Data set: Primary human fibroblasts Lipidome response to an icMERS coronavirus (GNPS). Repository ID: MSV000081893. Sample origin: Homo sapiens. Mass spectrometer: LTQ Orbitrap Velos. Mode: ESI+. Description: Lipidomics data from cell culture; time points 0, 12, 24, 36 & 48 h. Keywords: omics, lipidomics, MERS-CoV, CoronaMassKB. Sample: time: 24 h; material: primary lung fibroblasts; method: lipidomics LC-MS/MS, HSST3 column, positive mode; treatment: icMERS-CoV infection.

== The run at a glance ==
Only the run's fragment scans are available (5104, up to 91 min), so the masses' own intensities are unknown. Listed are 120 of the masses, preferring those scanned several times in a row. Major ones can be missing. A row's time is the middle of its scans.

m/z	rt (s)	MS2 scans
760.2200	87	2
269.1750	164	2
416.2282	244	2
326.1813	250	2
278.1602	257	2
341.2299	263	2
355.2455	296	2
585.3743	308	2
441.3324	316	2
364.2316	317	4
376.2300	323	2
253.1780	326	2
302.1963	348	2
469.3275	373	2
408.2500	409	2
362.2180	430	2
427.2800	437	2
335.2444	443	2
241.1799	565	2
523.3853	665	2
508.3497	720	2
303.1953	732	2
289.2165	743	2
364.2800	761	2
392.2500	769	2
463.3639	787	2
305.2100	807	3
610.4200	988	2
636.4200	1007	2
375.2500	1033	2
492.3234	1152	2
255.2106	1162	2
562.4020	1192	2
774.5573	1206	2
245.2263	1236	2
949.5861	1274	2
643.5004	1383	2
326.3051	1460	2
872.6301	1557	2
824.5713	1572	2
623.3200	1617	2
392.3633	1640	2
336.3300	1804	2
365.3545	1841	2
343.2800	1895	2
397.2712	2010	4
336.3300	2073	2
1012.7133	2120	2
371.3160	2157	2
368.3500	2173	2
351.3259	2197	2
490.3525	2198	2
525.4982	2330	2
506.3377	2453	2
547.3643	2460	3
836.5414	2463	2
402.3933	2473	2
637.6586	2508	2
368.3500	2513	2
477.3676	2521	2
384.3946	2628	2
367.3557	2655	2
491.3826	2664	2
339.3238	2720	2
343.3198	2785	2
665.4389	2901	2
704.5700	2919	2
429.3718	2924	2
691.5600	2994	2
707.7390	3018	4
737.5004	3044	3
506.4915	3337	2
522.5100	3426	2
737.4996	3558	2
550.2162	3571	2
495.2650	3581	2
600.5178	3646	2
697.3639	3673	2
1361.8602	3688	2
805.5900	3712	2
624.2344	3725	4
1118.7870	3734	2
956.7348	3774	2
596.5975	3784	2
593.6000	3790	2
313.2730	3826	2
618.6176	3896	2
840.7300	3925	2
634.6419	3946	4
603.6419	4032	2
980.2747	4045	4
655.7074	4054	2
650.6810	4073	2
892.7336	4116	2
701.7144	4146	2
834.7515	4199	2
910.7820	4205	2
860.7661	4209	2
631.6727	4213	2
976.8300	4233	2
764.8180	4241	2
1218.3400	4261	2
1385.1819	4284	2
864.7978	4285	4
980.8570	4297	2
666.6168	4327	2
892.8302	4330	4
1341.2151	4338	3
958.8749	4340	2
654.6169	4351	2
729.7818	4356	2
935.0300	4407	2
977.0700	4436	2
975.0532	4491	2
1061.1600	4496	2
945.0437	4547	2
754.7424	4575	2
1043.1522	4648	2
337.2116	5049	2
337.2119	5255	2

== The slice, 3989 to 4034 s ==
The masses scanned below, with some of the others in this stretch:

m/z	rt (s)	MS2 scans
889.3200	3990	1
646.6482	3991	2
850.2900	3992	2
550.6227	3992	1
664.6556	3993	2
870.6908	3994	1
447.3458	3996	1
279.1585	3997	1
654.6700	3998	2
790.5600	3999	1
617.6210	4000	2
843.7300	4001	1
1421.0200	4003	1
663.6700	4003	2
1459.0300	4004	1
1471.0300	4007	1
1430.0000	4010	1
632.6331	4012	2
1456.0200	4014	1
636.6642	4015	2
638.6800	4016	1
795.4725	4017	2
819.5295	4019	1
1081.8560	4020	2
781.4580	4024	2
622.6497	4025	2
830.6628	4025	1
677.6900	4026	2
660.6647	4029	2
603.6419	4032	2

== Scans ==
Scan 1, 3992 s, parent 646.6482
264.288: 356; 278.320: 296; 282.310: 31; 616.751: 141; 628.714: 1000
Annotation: Composition C43H84NO2+; not identified further. A better scan would help confirm this. Much of the strong signal is not assigned to this ion.

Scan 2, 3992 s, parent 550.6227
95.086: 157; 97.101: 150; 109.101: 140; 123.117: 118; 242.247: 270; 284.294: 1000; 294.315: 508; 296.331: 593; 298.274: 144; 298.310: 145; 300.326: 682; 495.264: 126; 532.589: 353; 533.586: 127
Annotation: Fragments with one fitting formula: 123.117 C9H15+, 109.101 C8H13+, 97.101 C7H13+, 95.086 C7H11+. No confident formula. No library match.

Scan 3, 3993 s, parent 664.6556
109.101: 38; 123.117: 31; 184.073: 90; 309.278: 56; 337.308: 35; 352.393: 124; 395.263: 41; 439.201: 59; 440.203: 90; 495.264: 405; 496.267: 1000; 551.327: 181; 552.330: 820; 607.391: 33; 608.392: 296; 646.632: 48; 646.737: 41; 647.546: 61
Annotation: Tentative composition C43H86NO3+. Much of the strong signal is not assigned to this ion.

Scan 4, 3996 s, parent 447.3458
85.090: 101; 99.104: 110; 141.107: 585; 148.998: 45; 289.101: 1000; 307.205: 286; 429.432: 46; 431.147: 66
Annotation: Tentative composition C28H47O4+. A better scan would help confirm this. Much of the strong signal is not assigned to this ion.

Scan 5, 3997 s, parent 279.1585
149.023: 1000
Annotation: Likely formula C16H22O4 ([M+H]+, ion C16H23O4+). (p = 0.92). Class: Benzene and substituted derivatives. A better scan would help confirm this.
Peak assignments:
149.023 C8H5O3+ (C8H18O lost)

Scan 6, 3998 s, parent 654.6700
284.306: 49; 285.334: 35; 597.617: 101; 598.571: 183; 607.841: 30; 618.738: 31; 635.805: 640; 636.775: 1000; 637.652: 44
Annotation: Reads as inorganic or metal-containing ion. (p = 0.80)

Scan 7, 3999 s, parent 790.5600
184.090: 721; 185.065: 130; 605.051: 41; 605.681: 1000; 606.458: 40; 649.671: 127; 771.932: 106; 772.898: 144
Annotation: Composition C42H81NO10P+; not identified further. A better scan would help confirm this.

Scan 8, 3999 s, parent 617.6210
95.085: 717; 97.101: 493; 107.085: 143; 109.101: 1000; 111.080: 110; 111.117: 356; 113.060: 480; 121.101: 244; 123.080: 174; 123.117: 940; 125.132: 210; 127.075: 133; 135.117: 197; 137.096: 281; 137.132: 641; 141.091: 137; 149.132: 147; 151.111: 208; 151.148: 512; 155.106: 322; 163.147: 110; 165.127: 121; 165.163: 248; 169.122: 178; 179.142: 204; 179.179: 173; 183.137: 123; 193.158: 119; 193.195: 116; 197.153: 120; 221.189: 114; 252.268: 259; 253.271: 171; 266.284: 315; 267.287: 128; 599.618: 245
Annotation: Ranked ion formulas (unconfirmed): C42H81O2+, score 0.55. Assuming C42H81O2+: fragment formulas: 221.189 C15H25O+, 197.153 C12H21O2+, 193.195 C14H25+, 193.158 C13H21O+, 183.137 C11H19O2+, 179.179 C13H23+, 179.142 C12H19O+, 169.122 C10H17O2+, 165.163 C12H21+, 165.127 C11H17O+, 163.147 C12H19+, 155.106 C9H15O2+, 151.148 C11H19+, 151.111 C10H15O+, 149.132 C11H17+, 141.091 C8H13O2+, 137.132 C10H17+, 137.096 C9H13O+, 135.117 C10H15+, 127.075 C7H11O2+, 125.132 C9H17+, 123.117 C9H15+, 123.080 C8H11O+, 121.101 C9H13+, 113.060 C6H9O2+, 111.117 C8H15+, 111.080 C7H11O+, 109.101 C8H13+, 107.085 C8H11+, 97.101 C7H13+, 95.085 C7H11+. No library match.

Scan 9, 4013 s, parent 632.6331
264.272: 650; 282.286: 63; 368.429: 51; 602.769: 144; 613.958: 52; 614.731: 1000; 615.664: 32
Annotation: Composition C42H82NO2+; not identified further. A better scan would help confirm this. Much of the strong signal is not assigned to this ion.

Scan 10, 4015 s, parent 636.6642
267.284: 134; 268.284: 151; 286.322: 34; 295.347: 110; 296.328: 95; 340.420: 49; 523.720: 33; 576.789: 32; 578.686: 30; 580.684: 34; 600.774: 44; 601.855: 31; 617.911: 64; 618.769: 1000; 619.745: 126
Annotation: Composition C42H86NO2+; not identified further. A better scan would help confirm this.

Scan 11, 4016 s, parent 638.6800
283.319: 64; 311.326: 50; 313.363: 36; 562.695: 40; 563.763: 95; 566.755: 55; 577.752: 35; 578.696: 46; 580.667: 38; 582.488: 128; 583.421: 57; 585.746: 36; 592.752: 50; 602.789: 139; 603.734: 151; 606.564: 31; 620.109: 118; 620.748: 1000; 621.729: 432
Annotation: Tentative composition C42H88NO2+. A better scan would help confirm this.

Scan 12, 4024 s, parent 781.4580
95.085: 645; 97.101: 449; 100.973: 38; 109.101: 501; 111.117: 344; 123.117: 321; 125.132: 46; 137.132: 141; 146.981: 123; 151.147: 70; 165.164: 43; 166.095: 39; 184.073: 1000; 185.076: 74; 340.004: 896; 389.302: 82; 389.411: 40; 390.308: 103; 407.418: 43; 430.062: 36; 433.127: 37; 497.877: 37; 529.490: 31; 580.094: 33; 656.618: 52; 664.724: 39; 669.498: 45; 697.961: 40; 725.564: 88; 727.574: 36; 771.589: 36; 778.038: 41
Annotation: Fragments with one fitting formula: 137.132 C10H17+, 123.117 C9H15+, 111.117 C8H15+, 109.101 C8H13+, 97.101 C7H13+, 95.085 C7H11+. No confident formula. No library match.

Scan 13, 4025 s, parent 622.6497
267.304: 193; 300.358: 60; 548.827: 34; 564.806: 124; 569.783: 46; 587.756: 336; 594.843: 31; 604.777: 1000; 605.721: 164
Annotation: Tentative composition C41H84NO2+. A better scan would help confirm this.

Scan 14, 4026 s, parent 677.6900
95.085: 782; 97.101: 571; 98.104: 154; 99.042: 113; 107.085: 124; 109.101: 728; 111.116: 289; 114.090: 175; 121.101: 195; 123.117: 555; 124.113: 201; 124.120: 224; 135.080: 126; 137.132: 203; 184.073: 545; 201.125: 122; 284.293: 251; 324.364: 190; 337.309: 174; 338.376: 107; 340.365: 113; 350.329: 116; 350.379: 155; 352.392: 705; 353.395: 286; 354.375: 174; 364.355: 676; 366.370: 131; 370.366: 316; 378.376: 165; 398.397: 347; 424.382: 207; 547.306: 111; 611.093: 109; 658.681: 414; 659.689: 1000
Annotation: Fragments with one fitting formula: 137.132 C10H17+, 124.113 C8H14N+, 123.117 C9H15+, 121.101 C9H13+, 111.116 C8H15+, 109.101 C8H13+, 107.085 C8H11+, 97.101 C7H13+, 95.085 C7H11+. No confident formula. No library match.

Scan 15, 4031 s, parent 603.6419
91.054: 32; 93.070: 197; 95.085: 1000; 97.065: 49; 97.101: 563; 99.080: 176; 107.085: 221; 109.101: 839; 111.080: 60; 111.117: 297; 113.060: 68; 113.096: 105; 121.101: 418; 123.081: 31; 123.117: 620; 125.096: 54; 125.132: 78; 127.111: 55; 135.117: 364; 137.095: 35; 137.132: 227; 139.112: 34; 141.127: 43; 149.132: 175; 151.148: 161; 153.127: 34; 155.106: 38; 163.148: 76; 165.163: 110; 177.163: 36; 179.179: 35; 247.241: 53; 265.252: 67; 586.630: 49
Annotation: Ranked ion formulas (unconfirmed): C42H83O+, score 0.73. The first would be C42H82O as [M+H]+. Assuming C42H83O+: peaks explained: 265.252 C18H33O+, 247.241 C18H31+, 165.163 C12H21+, 163.148 C12H19+, 151.148 C11H19+, 149.132 C11H17+, 141.127 C9H17O+, 137.132 C10H17+, 135.117 C10H15+, 127.111 C8H15O+, 125.132 C9H17+, 125.096 C8H13O+, 123.117 C9H15+, 121.101 C9H13+, 113.096 C7H13O+, 111.117 C8H15+, 111.080 C7H11O+, 109.101 C8H13+, 107.085 C8H11+, 99.080 C6H11O+, 97.101 C7H13+, 97.065 C6H9O+, 95.085 C7H11+, 93.070 C7H9+. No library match.

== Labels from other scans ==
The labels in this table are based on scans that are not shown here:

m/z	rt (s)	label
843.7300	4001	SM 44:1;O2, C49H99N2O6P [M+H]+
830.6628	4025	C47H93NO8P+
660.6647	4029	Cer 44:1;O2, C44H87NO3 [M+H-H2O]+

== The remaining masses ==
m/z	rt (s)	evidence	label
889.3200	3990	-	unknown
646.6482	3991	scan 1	probably C43H84NO2+ (the spectrum may be mixed)
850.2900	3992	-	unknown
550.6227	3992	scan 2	unknown
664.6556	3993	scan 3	tentatively C43H86NO3+ (the spectrum may be mixed)
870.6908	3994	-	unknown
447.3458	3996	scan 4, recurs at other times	tentatively C28H47O4+ (the spectrum may be mixed) (perhaps background, or a peak's tail)
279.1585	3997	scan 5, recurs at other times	probably C16H22O4 [M+H]+ (perhaps background, or a peak's tail)
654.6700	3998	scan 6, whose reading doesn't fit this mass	unknown
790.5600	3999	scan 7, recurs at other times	probably C42H81NO10P+ (perhaps background, or a peak's tail)
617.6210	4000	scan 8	unknown
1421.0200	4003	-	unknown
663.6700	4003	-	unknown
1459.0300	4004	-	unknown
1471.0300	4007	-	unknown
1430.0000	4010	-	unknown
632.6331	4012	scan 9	probably C42H82NO2+ (the spectrum may be mixed)
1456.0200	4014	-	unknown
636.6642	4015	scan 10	probably C42H86NO2+
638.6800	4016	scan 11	tentatively C42H88NO2+
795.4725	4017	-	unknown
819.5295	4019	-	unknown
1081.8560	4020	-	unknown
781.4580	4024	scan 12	unknown
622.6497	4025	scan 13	tentatively C41H84NO2+
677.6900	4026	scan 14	unknown
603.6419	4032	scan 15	unknown